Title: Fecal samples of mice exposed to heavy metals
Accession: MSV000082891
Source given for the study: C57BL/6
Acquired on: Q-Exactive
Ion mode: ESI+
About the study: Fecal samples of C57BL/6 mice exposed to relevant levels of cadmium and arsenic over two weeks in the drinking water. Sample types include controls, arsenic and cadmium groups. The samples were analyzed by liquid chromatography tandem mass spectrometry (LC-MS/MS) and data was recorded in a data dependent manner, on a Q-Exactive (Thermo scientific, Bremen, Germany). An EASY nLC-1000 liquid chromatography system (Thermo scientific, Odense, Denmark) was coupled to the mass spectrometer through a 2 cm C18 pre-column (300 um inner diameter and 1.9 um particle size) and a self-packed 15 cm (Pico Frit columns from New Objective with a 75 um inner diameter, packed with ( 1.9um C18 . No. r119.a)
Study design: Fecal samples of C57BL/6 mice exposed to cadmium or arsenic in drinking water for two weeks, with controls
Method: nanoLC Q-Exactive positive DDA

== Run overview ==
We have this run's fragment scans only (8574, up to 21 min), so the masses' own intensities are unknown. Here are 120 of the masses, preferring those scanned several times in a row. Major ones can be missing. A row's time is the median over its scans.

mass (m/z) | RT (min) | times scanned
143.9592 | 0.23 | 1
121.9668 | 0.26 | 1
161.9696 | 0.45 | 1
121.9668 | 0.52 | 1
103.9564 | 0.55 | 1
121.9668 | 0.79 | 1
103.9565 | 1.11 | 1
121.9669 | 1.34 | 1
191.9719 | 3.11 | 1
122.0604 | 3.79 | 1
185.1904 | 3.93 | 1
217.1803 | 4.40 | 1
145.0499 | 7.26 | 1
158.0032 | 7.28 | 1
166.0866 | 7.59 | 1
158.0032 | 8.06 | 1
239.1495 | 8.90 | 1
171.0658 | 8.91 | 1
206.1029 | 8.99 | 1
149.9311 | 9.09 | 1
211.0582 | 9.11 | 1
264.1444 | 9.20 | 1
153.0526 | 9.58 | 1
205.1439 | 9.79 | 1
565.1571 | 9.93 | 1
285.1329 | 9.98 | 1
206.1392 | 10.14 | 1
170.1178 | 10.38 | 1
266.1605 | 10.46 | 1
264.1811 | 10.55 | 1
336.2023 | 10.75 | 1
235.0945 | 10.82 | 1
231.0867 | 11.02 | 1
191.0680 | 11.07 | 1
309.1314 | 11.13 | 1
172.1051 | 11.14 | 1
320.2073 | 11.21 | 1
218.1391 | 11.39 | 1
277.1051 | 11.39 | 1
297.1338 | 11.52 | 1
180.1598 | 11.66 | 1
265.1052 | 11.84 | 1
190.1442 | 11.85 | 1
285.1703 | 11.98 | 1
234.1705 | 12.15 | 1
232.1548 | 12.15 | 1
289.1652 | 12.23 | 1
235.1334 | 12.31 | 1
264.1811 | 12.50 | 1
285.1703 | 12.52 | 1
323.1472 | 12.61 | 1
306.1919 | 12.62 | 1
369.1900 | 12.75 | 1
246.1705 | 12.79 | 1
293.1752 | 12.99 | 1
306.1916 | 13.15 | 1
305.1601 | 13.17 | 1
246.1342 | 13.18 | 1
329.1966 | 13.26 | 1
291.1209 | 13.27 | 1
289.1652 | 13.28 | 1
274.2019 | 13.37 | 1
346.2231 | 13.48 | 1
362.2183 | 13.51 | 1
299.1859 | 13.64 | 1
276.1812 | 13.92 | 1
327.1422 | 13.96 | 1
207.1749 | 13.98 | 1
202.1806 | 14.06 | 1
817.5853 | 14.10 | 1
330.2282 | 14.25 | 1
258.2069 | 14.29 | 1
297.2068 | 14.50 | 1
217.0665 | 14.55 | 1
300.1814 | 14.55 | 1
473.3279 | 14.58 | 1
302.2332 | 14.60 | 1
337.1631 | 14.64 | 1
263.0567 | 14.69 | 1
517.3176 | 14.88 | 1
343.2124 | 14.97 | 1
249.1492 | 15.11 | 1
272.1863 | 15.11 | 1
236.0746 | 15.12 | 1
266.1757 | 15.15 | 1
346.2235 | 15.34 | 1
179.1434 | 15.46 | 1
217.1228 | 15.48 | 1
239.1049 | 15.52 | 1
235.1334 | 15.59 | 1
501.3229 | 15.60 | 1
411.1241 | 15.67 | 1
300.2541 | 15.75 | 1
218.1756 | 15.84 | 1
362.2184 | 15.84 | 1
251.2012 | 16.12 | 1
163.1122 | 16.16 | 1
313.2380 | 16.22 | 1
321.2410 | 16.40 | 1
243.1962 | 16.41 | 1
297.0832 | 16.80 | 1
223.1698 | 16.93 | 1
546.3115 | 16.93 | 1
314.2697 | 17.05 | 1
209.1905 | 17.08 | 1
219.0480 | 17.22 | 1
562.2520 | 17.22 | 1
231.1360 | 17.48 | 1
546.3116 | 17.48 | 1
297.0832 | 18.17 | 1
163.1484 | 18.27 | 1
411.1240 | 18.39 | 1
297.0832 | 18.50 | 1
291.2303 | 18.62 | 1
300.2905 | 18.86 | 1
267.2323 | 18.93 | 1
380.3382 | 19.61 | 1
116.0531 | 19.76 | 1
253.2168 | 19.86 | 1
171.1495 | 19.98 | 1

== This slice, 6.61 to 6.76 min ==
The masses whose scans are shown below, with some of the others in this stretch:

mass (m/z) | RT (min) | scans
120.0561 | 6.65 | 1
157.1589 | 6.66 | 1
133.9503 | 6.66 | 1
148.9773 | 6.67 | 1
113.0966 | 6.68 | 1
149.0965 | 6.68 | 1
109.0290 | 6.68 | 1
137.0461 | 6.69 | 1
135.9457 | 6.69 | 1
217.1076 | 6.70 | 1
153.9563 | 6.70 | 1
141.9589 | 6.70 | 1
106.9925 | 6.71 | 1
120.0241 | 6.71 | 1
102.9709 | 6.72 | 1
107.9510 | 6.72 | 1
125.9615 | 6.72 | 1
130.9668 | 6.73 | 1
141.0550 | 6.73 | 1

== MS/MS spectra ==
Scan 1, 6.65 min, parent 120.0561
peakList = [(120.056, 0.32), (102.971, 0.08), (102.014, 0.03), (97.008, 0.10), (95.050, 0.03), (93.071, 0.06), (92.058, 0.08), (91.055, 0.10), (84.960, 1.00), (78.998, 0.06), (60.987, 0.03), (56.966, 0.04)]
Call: Best ion formula, uncertain: C6H6N3+. Some main peaks are unassigned, so the spectrum may be mixed.

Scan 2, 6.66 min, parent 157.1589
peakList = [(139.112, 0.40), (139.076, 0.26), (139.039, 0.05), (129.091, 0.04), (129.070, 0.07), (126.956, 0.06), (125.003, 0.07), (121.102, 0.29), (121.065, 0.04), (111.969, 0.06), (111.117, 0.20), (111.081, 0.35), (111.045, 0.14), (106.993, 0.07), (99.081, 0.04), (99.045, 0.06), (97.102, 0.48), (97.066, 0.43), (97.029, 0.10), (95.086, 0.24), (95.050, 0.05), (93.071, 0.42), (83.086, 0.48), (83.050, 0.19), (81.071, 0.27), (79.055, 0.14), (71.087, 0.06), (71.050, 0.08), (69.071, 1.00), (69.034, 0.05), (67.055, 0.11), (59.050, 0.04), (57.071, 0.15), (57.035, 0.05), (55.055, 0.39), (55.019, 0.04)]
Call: Mass differences fit C2H6O to 111.117. Likely formula C10H20O ([M+H]+, ion C10H21O+). (p = 0.98)

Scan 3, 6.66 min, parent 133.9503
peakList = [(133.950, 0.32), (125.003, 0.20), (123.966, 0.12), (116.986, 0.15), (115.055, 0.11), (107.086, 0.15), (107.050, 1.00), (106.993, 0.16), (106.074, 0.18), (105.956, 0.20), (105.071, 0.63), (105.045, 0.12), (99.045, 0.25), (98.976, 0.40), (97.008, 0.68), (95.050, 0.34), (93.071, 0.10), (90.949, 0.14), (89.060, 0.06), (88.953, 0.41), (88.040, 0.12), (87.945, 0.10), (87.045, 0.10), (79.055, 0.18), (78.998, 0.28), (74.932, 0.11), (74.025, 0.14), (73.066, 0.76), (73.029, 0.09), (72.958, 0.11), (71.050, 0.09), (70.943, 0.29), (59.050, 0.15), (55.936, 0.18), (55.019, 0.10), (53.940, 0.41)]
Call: Mass differences fit CO to 105.956, CH2O2 to 87.945.

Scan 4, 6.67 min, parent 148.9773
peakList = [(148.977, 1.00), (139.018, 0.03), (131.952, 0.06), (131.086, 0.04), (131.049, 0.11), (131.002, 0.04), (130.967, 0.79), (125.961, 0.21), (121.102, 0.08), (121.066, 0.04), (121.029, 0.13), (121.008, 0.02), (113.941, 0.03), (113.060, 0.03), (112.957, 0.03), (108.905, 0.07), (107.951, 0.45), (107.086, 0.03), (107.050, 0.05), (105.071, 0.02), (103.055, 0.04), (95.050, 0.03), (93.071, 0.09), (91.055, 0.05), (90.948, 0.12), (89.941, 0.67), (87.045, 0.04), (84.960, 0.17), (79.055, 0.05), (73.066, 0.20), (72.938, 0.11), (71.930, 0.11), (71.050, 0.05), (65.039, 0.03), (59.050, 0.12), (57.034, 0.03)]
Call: Probably not a sample metabolite as such: iron adduct ion, FeC2H7NO3+. (p = 0.97)

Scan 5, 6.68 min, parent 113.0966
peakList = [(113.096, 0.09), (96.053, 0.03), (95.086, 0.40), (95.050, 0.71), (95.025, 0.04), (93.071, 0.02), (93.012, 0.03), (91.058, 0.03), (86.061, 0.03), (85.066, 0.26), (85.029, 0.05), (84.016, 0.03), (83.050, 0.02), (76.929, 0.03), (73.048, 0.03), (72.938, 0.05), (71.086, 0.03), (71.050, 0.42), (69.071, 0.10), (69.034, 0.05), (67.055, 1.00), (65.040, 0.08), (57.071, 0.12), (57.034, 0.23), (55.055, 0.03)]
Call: Mass differences fit H2O to 95.086, C2H4 to 85.066, C3H6 to 71.050, C2H6O to 67.055. Likely formula C7H12O ([M+H]+, ion C7H13O+). (p = 0.78).
Structure candidates for C7H12O [M+H]+, most likely first: 4-Heptenal, CCC=CCCC=O 8% | 1-Hepten-3-one, C=CC(=O)CCCC 4% | 3-ethylpenta-1,4-dien-3-ol, C=CC(O)(C=C)CC 4% | 1,6-Heptadien-4-ol, C=CCC(O)CC=C 3% | other 81%

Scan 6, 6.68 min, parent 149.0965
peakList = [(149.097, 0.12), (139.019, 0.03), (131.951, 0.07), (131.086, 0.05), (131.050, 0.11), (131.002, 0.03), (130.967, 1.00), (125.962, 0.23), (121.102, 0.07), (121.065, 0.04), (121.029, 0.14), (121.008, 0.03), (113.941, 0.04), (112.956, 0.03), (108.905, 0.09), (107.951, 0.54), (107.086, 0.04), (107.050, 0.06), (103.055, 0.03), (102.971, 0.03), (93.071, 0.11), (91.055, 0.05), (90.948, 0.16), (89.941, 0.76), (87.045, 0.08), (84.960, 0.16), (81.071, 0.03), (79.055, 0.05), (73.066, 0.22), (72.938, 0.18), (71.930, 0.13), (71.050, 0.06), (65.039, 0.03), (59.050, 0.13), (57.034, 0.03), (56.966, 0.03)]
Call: Best ion formula, uncertain: C10H13O+. Another ion of the same compound would help confirm this. Some main peaks are unassigned, so the spectrum may be mixed.

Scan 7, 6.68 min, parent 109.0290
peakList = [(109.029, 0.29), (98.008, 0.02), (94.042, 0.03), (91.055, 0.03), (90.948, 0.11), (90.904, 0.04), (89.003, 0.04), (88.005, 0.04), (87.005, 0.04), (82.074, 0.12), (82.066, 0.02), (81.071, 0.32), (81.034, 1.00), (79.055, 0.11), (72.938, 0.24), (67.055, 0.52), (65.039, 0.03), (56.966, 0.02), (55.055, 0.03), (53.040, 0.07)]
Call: Mass differences fit CO to 81.034. The ion is C6H5O2+.

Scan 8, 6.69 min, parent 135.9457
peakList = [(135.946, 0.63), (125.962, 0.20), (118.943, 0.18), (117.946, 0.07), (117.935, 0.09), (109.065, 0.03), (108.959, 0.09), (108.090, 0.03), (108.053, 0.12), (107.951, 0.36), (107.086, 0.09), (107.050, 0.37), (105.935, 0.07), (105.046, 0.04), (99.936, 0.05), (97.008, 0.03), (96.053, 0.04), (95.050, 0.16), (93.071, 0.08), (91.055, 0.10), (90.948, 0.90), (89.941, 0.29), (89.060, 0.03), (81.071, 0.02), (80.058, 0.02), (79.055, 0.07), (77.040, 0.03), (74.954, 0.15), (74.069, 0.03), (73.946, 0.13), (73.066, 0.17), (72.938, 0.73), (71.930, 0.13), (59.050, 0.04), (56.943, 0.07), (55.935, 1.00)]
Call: Reads as inorganic or metal-containing ion. (p = 0.80)

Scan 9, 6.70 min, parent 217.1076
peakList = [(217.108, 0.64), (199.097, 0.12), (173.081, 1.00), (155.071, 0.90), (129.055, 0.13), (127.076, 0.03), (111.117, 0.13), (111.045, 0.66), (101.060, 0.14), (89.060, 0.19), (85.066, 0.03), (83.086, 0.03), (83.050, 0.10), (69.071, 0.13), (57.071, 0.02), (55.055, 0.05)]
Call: Mass differences fit H2O to 199.097. Tentatively Lactone G (AA-DEG), O=C1CCCCC(=O)OCCOCCO1 (C10H16O5, [M+H]+). (p = 0.61).
Structure candidates for C10H16O5 [M+H]+, most likely first: Lactone G (AA-DEG), O=C1CCCCC(=O)OCCOCCO1 61% | other 39%

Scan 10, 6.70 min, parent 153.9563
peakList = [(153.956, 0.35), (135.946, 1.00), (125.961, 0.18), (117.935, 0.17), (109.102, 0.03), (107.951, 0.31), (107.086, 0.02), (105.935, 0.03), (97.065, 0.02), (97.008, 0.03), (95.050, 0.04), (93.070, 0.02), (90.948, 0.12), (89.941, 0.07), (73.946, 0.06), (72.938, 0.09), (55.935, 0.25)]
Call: Reads as inorganic or metal-containing ion. (p = 0.80)

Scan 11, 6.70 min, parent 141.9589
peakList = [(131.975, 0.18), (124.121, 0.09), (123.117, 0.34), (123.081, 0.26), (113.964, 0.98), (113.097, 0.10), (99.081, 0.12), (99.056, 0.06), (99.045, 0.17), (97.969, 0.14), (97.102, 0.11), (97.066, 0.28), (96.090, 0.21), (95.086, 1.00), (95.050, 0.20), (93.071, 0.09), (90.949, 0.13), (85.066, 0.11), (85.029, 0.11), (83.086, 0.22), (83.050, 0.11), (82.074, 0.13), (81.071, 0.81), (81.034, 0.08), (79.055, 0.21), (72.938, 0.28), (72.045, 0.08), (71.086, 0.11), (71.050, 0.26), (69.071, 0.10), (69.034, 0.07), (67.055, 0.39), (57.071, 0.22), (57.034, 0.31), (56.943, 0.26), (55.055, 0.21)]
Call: Probably not a sample metabolite as such: iron adduct ion, FeC3H4NO2+. (p = 0.97)

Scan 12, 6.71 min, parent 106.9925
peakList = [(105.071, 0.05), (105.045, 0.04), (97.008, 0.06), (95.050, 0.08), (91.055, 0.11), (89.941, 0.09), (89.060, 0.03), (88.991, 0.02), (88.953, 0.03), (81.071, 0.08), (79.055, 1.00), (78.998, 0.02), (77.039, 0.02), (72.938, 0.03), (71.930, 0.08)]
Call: Not annotated.

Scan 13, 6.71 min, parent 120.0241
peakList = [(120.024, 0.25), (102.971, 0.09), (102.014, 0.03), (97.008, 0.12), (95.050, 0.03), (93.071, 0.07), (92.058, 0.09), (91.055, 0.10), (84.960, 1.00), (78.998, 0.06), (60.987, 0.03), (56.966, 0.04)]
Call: Unassigned.

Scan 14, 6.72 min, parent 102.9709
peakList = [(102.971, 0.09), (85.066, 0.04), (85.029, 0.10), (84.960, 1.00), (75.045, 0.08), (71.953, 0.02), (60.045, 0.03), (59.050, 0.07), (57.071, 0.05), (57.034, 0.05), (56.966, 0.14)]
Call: Mass differences fit H2O to 84.960, CH2O2 to 56.966.

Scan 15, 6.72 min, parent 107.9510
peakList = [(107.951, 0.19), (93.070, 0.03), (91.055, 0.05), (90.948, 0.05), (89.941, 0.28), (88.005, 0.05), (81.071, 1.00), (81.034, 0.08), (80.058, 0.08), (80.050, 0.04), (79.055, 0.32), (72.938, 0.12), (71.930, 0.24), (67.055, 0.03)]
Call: Probably not a sample metabolite as such: iron adduct ion, FeH4O3+. (p = 0.97)

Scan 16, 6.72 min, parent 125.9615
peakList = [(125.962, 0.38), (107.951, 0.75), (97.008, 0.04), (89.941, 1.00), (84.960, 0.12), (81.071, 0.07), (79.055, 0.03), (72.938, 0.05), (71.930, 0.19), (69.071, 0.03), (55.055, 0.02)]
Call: Reads as inorganic or metal-containing ion. (p = 0.80)

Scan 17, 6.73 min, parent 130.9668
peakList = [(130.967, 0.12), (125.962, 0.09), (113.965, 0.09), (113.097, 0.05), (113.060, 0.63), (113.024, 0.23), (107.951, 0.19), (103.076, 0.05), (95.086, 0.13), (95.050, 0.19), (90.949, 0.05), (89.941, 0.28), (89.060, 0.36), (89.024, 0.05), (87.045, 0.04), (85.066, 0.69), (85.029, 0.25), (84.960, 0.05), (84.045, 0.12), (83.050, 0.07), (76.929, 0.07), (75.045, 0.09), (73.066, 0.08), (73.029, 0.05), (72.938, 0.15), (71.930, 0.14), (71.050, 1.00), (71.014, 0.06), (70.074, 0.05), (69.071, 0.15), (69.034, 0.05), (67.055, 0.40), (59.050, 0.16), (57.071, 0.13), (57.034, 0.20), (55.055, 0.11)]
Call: Unknown.

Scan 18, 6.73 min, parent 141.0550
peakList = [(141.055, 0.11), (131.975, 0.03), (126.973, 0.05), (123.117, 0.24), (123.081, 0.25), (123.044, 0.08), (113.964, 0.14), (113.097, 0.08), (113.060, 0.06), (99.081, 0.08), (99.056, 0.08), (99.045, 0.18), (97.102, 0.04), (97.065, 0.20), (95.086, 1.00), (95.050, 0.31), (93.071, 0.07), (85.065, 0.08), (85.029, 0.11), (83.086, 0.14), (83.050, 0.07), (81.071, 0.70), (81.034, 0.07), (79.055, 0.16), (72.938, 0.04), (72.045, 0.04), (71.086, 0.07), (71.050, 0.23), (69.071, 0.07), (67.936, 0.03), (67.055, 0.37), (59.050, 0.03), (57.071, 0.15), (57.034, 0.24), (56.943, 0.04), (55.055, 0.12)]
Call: Mass differences fit C2H2O to 99.045, CO2 to 97.065, CH2O2 to 95.050, C2H2O3 to 67.055. The ion is C7H9O3+. (p = 1.00)

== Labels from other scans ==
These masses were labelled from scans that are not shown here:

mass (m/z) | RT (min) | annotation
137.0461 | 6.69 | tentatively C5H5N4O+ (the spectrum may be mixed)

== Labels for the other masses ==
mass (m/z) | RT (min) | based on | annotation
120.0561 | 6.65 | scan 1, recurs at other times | tentatively C6H6N3+ (the spectrum may be mixed) (perhaps background, or a peak's tail)
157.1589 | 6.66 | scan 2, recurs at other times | probably C10H20O [M+H]+ (perhaps background, or a peak's tail)
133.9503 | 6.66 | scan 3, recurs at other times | unknown (perhaps background, or a peak's tail)
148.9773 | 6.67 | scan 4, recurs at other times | probably an iron adduct ion (perhaps background, or a peak's tail)
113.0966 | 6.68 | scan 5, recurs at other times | probably C7H12O [M+H]+ (perhaps background, or a peak's tail)
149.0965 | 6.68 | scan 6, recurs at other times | tentatively C10H13O+ (the spectrum may be mixed) (perhaps background, or a peak's tail)
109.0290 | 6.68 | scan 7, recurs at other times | probably C6H5O2+ (perhaps background, or a peak's tail)
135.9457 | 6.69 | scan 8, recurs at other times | probably an inorganic or metal-containing ion (perhaps background, or a peak's tail)
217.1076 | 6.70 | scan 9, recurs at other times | tentatively Lactone G (AA-DEG), C10H16O5 [M+H]+, usually a lab contaminant (perhaps background, or a peak's tail)
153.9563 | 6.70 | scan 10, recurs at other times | probably an inorganic or metal-containing ion (perhaps background, or a peak's tail)
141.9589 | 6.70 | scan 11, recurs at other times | probably an iron adduct ion (perhaps background, or a peak's tail)
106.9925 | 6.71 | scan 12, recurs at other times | unknown (perhaps background, or a peak's tail)
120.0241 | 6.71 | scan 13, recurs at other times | unknown (perhaps background, or a peak's tail)
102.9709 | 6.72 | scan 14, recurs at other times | unknown (perhaps background, or a peak's tail)
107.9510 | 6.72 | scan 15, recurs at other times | probably an iron adduct ion (perhaps background, or a peak's tail)
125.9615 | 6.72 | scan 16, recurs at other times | probably an inorganic or metal-containing ion (perhaps background, or a peak's tail)
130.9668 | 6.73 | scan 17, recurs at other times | unknown (perhaps background, or a peak's tail)
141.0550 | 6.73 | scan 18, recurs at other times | C7H9O3+ (perhaps background, or a peak's tail)